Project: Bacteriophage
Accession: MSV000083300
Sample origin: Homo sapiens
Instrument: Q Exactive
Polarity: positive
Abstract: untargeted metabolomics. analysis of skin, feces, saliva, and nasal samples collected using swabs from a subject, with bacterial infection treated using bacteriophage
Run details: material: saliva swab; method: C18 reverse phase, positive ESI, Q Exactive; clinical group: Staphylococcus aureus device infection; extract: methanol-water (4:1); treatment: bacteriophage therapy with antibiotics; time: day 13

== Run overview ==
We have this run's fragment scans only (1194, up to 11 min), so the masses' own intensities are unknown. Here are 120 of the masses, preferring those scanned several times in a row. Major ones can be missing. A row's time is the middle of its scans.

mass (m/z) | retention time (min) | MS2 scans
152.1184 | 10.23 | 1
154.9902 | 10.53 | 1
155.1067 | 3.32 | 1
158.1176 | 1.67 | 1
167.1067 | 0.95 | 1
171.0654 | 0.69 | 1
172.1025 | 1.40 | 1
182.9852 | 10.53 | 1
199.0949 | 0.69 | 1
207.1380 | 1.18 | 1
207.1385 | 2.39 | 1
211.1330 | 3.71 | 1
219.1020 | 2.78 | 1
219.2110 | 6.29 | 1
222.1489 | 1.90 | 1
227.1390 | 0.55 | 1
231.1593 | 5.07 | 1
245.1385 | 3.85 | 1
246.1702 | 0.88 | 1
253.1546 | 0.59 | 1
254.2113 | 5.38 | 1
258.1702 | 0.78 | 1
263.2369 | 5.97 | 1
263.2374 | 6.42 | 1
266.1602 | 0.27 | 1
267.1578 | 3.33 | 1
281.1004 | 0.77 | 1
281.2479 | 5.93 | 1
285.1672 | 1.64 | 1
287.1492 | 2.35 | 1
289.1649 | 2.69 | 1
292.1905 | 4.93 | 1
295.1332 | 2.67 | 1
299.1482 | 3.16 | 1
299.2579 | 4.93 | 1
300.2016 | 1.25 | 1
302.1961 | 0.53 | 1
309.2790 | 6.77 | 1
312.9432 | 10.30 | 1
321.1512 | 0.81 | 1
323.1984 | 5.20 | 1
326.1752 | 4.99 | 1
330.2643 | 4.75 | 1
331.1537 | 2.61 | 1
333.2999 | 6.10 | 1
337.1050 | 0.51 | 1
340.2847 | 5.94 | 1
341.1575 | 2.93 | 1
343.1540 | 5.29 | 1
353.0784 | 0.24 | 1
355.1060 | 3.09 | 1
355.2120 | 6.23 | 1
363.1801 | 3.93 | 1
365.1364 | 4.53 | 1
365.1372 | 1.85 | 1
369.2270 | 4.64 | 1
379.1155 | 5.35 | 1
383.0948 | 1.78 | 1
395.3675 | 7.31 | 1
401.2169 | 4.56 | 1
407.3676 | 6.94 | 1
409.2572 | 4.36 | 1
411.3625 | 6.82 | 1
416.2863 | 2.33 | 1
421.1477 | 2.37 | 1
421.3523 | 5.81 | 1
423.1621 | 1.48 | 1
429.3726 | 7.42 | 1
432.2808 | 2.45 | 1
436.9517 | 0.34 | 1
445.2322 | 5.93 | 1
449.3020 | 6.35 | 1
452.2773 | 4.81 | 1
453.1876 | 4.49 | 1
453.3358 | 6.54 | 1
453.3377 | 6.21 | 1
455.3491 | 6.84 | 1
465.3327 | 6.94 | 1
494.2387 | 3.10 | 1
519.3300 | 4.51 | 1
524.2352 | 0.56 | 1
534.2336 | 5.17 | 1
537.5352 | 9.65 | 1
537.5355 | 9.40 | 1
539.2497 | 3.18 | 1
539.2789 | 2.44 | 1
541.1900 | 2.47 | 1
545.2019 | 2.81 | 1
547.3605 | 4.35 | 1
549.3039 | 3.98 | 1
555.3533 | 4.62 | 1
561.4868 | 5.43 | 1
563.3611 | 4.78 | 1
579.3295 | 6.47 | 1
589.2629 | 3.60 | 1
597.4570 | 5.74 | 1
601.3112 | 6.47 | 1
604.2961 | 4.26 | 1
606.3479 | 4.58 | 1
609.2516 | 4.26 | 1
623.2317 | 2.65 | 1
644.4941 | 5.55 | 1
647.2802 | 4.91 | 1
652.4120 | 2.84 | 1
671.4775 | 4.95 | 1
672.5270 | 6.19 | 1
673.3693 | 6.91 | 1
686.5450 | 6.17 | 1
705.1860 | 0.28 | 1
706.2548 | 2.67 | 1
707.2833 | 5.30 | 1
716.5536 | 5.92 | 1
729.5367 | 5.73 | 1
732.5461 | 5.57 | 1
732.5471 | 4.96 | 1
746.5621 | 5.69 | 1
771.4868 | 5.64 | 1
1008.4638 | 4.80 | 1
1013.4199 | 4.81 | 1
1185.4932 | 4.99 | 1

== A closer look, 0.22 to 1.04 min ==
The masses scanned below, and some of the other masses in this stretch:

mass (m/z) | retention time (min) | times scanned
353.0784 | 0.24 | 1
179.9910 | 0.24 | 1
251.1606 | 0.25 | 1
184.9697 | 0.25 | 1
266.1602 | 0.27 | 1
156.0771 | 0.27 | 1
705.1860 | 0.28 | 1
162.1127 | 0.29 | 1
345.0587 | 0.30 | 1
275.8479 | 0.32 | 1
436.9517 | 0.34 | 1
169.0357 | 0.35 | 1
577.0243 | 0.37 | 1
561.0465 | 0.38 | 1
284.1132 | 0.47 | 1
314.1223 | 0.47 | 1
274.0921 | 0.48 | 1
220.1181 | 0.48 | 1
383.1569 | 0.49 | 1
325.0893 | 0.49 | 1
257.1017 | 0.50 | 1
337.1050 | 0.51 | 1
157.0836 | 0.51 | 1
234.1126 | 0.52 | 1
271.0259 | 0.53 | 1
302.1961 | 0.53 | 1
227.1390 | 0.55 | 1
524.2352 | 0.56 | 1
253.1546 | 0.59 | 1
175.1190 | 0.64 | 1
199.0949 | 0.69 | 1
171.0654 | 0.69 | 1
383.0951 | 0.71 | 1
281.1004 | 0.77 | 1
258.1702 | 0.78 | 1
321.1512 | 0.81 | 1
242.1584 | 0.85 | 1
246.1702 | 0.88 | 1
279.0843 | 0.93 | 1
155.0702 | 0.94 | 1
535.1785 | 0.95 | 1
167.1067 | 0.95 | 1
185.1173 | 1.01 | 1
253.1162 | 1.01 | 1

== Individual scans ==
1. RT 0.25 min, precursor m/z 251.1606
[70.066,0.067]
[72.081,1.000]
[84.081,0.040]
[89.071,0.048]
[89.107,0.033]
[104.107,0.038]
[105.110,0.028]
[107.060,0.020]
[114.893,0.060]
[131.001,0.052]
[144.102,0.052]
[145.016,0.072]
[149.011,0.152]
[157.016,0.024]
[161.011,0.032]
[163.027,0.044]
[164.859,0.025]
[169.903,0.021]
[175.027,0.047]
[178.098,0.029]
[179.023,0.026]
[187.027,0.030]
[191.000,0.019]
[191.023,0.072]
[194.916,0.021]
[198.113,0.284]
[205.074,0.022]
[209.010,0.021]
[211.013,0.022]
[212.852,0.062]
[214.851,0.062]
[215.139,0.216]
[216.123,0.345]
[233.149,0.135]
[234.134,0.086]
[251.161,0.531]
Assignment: C10H23N2O5+; most likely C10H22N2O5 as [M+H]+. No structure assigned.
Candidates for C10H22N2O5 [M+H]+, with the chance of each: 5% NCCCCNCC(=O)C(O)C(O)C(O)CO (in silico); 4% NCCCCNC1C(O)OC(CO)C(O)C1O (in silico); 4% NCCCCNCC1(O)OC(CO)C(O)C1O (in silico); 3% NCCCCNC(C=O)C(O)C(O)C(O)CO (in silico); 84% something else
Peaks: m/z 70.066 C4H8N+; m/z 72.081 C4H10N+; m/z 84.081 C5H10N+; m/z 89.071 C3H9N2O+; m/z 144.102 C7H14NO2+; m/z 198.113 C10H16NO3+ (2 H2O + NH3 lost); m/z 215.139 C10H19N2O3+ (2 H2O lost); m/z 216.123 C10H18NO4+ (H2O + NH3 lost); m/z 233.149 C10H21N2O4+ (H2O lost); m/z 234.134 C10H20NO5+ (NH3 lost); m/z 251.161 C10H23N2O5+ (precursor)

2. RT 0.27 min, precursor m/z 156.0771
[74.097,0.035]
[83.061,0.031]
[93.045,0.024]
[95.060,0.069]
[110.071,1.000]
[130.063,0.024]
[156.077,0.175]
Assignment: histidine, NC(Cc1c[nH]cn1)C(=O)O; C6H9N3O2, [M+H]+. No standard was run.
Candidates for C6H9N3O2 [M+H]+, with the chance of each: 91% histidine, NC(Cc1c[nH]cn1)C(=O)O; 9% something else
Peaks: m/z 95.060 C5H7N2+ (CH3NO2 lost); m/z 110.071 C5H8N3+ histidine immonium; m/z 156.077 C6H10N3O2+ (precursor)

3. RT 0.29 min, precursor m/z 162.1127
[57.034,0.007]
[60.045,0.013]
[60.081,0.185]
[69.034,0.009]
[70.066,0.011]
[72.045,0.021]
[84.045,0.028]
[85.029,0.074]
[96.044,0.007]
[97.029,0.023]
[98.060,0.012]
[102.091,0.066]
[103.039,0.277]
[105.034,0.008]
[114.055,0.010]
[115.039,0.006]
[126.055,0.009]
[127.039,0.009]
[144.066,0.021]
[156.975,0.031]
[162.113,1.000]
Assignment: The ion is C7H16NO3+.
Peaks: m/z 60.045 C2H6NO+; m/z 60.081 C3H10N+; m/z 72.045 C3H6NO+ (C4H10O2 lost); m/z 84.045 C4H6NO+; m/z 85.029 C4H5O2+; m/z 98.060 C5H8NO+; m/z 102.091 C5H12NO+ (C2H4O2 lost); m/z 103.039 C4H7O3+ (C3H9N lost); m/z 162.113 C7H16NO3+ (precursor)

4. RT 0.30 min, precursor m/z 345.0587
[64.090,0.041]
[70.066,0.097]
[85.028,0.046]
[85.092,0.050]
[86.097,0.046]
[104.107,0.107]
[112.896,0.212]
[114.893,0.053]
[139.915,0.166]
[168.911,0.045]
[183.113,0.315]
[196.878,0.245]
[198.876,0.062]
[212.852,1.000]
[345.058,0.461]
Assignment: By mass alone: 104.107 C5H14NO+, 70.066 C4H8N+. Formula: undetermined. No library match.

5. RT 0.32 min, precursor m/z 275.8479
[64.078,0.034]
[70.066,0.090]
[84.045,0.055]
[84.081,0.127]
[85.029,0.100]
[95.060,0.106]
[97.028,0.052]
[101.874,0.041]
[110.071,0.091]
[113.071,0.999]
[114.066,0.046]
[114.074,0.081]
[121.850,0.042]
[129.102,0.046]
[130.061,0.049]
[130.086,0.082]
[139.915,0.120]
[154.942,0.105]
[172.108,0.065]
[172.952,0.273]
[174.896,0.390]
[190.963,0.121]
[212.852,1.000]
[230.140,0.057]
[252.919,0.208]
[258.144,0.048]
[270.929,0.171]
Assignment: By mass alone: 70.066 C4H8N+. Formula: undetermined. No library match.

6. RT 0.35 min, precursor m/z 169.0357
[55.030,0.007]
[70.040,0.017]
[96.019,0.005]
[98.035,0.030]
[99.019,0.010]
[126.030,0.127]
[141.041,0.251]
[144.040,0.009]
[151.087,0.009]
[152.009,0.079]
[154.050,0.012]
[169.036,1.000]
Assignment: C5H4N4O3, seen as [M+H]+. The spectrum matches Uric acid, O=c1[nH]c(=O)c2[nH]c(=O)[nH]c2[nH]1 (MSI level 2).
Peaks: m/z 96.019 C3H2N3O+ (C2H3NO2 lost); m/z 98.035 C3H4N3O+ (C2HNO2 lost); m/z 99.019 C3H3N2O2+ (C2H2N2O lost); m/z 126.030 C4H4N3O2+ (HNCO lost); m/z 141.041 C4H5N4O2+ (CO lost); m/z 169.036 C5H5N4O3+ (precursor)

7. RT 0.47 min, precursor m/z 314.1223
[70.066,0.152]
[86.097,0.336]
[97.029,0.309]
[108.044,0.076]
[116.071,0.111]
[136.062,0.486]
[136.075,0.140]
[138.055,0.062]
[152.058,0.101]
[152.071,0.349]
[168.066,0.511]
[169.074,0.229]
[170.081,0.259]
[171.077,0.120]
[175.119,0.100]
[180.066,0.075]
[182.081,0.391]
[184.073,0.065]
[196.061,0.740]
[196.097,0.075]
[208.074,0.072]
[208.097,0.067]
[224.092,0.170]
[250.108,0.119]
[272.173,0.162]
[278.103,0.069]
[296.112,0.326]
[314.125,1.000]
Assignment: Precursor loses H2O to 296.112, C5H8O4 to 182.081, C6H10O5 to 152.071. By mass alone: 171.077 C7H11N2O3+, 170.081 C8H12NO3+, 168.066 C8H10NO3+, 152.071 C8H10NO2+, 138.055 C7H8NO2+, 136.062 C5H6N5+, 116.071 C5H10NO2+, 108.044 C6H6NO+, 97.029 C5H5O2+, 86.097 C5H12N+, 70.066 C4H8N+. Commonly read as 136.062 (protonated adenine), 70.066 (proline immonium), though other structures fit. Formula candidates: C13H17N5NaO3+, score 0.17. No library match.

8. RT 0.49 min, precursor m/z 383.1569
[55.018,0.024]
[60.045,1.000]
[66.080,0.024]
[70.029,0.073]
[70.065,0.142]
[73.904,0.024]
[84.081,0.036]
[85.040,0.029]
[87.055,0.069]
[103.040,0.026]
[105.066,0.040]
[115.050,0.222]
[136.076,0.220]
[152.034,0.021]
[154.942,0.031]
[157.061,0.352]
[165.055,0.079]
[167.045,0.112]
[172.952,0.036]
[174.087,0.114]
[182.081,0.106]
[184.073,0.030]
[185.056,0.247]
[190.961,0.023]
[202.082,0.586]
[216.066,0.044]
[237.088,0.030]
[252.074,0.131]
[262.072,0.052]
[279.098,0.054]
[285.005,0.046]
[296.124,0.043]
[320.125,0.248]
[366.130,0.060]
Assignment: Tentatively Ser-Asn-Tyr, NC(=O)CC(NC(=O)C(N)CO)C(=O)NC(Cc1ccc(O)cc1)C(=O)O or a related isomer (C16H22N4O7, [M+H]+).
Peaks: m/z 60.045 C2H6NO+; m/z 70.029 C3H4NO+; m/z 70.065 C4H8N+; m/z 87.055 C3H7N2O+; m/z 115.050 C4H7N2O2+; m/z 136.076 C8H10NO+; m/z 157.061 C6H9N2O3+; m/z 165.055 C9H9O3+; m/z 167.045 C7H7N2O3+; m/z 174.087 C6H12N3O3+; m/z 182.081 C9H12NO3+; m/z 185.056 C7H9N2O4+; m/z 202.082 C7H12N3O4+; m/z 216.066 C12H10NO3+; m/z 252.074 C11H12N2O5+•; m/z 262.072 C13H12NO5+; m/z 279.098 C13H15N2O5+; m/z 296.124 C13H18N3O5+ (C3H5NO2 lost); m/z 320.125 C15H18N3O5+ (CH5NO2 lost); m/z 366.130 C16H20N3O7+ (NH3 lost)

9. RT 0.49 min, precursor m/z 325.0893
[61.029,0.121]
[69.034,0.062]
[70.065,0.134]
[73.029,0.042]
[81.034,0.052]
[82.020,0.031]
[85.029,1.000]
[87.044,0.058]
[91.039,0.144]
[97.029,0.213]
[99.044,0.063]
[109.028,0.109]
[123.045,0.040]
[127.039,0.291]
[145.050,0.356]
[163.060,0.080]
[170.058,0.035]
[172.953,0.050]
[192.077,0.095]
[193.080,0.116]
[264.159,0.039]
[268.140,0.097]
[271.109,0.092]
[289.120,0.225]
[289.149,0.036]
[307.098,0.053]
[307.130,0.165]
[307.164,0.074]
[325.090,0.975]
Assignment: By mass alone: 163.060 C6H11O5+, 145.050 C6H9O4+, 127.039 C6H7O3+, 109.028 C6H5O2+, 99.044 C5H7O2+, 97.029 C5H5O2+, 91.039 C3H7O3+, 87.044 C4H7O2+, 85.029 C4H5O2+, 81.034 C5H5O+, 70.065 C4H8N+, 69.034 C4H5O+, 61.029 C2H5O2+. Formula: undetermined. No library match.

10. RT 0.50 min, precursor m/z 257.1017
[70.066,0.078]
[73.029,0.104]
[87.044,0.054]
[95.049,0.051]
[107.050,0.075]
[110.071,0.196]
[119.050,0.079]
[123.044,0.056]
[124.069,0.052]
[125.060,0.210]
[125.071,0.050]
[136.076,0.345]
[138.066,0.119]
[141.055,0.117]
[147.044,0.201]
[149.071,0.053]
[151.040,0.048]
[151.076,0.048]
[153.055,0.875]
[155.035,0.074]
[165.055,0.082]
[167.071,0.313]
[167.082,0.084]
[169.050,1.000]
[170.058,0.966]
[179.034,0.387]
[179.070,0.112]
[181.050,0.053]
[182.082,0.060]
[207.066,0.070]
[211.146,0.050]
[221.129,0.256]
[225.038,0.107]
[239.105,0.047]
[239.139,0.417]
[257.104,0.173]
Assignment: Best ion formula, uncertain: C12H17O6+.
Peaks: m/z 73.029 C3H5O2+; m/z 87.044 C4H7O2+; m/z 95.049 C6H7O+; m/z 107.050 C7H7O+; m/z 119.050 C8H7O+; m/z 123.044 C7H7O2+; m/z 125.060 C7H9O2+; m/z 141.055 C7H9O3+; m/z 147.044 C9H7O2+; m/z 151.040 C8H7O3+; m/z 151.076 C9H11O2+; m/z 153.055 C8H9O3+; m/z 155.035 C7H7O4+; m/z 165.055 C9H9O3+ (C3H8O3 lost); m/z 167.071 C9H11O3+ (C3H6O3 lost); m/z 169.050 C8H9O4+ (C4H8O2 lost); m/z 170.058 C8H10O4+•; m/z 179.034 C9H7O4+; m/z 179.070 C10H11O3+ (C2H6O3 lost); m/z 181.050 C9H9O4+ (C3H8O2 lost); m/z 207.066 C11H11O4+; m/z 257.104 C12H17O6+ (precursor)

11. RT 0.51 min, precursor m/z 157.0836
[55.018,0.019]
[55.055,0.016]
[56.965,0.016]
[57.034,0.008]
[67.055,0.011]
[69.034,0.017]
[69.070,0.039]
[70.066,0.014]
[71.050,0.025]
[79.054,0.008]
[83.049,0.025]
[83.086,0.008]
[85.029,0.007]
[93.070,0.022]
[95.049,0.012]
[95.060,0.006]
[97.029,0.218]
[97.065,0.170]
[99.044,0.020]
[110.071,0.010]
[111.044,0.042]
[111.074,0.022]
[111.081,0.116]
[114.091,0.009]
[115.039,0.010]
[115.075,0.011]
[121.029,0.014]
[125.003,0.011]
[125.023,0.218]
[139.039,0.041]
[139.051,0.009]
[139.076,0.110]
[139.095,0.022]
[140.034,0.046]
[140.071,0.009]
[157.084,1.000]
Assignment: By mass alone: 115.075 C6H11O2+, 111.044 C6H7O2+, 99.044 C5H7O2+, 97.029 C5H5O2+, 83.049 C5H7O+. Formula: undetermined. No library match.

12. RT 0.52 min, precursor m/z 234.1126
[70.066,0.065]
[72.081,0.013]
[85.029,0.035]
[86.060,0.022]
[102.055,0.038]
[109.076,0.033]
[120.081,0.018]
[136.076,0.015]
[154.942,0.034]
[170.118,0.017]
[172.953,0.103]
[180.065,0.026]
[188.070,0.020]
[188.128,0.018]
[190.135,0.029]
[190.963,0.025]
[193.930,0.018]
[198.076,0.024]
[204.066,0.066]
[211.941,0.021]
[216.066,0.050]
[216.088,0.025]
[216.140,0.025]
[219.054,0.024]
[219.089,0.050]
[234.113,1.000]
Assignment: Precursor loses C2H6O to 188.070. By mass alone: 170.118 C9H16NO2+, 136.076 C8H10NO+, 120.081 C8H10N+, 109.076 C6H9N2+, 102.055 C4H8NO2+, 86.060 C4H8NO+, 85.029 C4H5O2+, 72.081 C4H10N+, 70.066 C4H8N+. Commonly read as 120.081 (phenylalanine immonium), 70.066 (proline immonium), though other structures fit. Formula: undetermined. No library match.

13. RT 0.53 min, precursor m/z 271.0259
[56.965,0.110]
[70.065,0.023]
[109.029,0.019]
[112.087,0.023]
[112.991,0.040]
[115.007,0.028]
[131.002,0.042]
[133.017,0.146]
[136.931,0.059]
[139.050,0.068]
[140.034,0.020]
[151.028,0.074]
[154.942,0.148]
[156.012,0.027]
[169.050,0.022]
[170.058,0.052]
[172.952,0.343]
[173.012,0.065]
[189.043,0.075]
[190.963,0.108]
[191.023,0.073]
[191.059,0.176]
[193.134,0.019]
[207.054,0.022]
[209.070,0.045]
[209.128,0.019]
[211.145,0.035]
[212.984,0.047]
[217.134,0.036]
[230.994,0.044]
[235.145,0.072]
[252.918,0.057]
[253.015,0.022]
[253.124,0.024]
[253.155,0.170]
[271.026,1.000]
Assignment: Precursor loses HPO3 to 191.059. By mass alone: 169.050 C8H9O4+, 109.029 C6H5O2+, 70.065 C4H8N+. Formula: undetermined. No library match.

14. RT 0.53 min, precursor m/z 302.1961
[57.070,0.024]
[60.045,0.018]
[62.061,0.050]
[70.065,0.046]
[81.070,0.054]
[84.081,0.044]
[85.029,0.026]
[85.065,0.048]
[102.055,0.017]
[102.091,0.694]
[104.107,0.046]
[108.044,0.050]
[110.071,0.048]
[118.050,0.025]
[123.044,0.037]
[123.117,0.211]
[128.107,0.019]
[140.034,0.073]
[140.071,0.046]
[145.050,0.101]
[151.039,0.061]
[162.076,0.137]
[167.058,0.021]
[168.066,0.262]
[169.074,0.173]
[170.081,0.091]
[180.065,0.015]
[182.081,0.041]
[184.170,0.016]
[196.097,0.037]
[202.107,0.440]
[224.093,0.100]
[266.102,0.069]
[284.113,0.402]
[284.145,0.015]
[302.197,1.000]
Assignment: [M+H]+ of C15H27NO5; best candidate, uncertain: CC1(C)CC(OC(=O)CCC(=O)O)CC(C)(C)N1CCO. A better scan would help confirm this.
Candidates for C15H27NO5 [M+H]+, with the chance of each: 53% CC1(C)CC(OC(=O)CCC(=O)O)CC(C)(C)N1CCO; 4% CC1(C)CC(O)CC(C)(C)N1CCOC(=O)CCC(=O)O; 3% CCON1C(C)(C)CC(OC(=O)CCC(=O)O)CC1(C)C; 3% CC(O)N1C(C)(C)CC(OC(=O)CCC(=O)O)CC1(C)C; 37% something else
Peaks: m/z 62.061 C2H8NO+; m/z 70.065 C4H8N+; m/z 81.070 C6H9+; m/z 84.081 C5H10N+; m/z 85.065 C5H9O+; m/z 102.091 C5H12NO+; m/z 104.107 C5H14NO+; m/z 108.044 C6H6NO+; m/z 123.044 C7H7O2+; m/z 123.117 C9H15+; m/z 140.034 C6H6NO3+; m/z 140.071 C7H10NO2+; m/z 145.050 C6H9O4+; m/z 151.039 C8H7O3+; m/z 162.076 C6H12NO4+; m/z 169.074 C8H11NO3+•; m/z 170.081 C8H12NO3+; m/z 202.107 C9H16NO4+; m/z 302.197 C15H28NO5+ (precursor)

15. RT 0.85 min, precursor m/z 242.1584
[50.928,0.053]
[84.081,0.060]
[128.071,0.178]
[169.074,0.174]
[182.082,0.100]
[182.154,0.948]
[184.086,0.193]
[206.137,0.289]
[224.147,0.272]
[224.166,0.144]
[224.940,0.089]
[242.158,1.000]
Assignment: Precursor loses 2 H2O to 206.137. By mass alone: 84.081 C5H10N+. Formula: undetermined. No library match.

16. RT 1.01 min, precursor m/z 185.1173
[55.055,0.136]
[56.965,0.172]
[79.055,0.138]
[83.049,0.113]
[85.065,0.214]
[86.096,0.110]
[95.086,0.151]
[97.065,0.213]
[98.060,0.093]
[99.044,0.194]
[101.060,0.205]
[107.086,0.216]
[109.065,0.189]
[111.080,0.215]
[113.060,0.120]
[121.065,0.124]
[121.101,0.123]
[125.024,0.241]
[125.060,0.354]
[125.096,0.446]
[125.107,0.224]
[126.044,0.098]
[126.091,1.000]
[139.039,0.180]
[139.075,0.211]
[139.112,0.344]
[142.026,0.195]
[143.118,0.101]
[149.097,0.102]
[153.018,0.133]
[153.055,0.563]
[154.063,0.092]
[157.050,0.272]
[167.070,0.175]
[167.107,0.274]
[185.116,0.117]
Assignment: Precursor loses H2O to 167.107, CH2O2 to 139.112, C2H6O to 139.075, C2H4O2 to 125.096. By mass alone: 143.118 C7H15N2O+, 139.112 C9H15O+, 126.091 C7H12NO+, 125.107 C7H13N2+, 125.096 C8H13O+, 125.060 C7H9O2+, 121.101 C9H13+, 113.060 C6H9O2+, 111.080 C7H11O+, 109.065 C7H9O+, 107.086 C8H11+, 101.060 C5H9O2+, 99.044 C5H7O2+, 97.065 C6H9O+, 95.086 C7H11+, 85.065 C5H9O+, 83.049 C5H7O+, 79.055 C6H7+, 55.055 C4H7+. Formula: undetermined. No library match.

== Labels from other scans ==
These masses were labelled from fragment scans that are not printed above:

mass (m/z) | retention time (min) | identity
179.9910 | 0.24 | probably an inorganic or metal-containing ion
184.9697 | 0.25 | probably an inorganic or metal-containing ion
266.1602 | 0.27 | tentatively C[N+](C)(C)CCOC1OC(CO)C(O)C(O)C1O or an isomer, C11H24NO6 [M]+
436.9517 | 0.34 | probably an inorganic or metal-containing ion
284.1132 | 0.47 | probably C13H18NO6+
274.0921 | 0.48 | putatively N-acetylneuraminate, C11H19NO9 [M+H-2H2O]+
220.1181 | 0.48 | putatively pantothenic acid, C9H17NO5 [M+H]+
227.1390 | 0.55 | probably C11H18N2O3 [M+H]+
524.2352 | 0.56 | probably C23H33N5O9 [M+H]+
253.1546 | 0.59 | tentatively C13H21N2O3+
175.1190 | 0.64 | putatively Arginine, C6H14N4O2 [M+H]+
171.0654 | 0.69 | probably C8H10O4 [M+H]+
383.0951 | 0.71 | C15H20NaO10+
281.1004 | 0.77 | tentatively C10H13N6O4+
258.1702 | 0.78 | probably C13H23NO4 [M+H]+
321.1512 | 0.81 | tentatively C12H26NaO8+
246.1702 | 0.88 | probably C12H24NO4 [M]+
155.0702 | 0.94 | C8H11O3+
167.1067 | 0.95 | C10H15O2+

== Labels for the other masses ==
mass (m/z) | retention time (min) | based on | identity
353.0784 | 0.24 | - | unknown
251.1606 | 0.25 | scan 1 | probably C10H22N2O5 [M+H]+
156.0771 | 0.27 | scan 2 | histidine, C6H9N3O2 [M+H]+
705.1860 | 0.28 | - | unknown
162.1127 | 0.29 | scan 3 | C7H16NO3+
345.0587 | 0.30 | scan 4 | unknown
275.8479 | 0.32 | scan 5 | unknown
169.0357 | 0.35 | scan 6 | putatively Uric acid, C5H4N4O3 [M+H]+
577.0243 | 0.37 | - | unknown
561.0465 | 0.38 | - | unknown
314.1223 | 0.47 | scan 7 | unknown
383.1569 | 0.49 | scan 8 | tentatively Ser-Asn-Tyr or an isomer, C16H22N4O7 [M+H]+
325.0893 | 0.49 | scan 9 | unknown
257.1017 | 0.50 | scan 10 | tentatively C12H17O6+
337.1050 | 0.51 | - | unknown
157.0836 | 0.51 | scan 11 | unknown
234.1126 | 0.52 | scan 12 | unknown
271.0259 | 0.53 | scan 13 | unknown
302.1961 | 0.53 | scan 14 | tentatively CC1(C)CC(OC(=O)CCC(=O)O)CC(C)(C)N1CCO, C15H27NO5 [M+H]+, usually a lab contaminant
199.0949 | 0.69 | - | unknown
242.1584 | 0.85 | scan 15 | unknown
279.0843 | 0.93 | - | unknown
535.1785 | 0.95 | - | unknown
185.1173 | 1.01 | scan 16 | unknown
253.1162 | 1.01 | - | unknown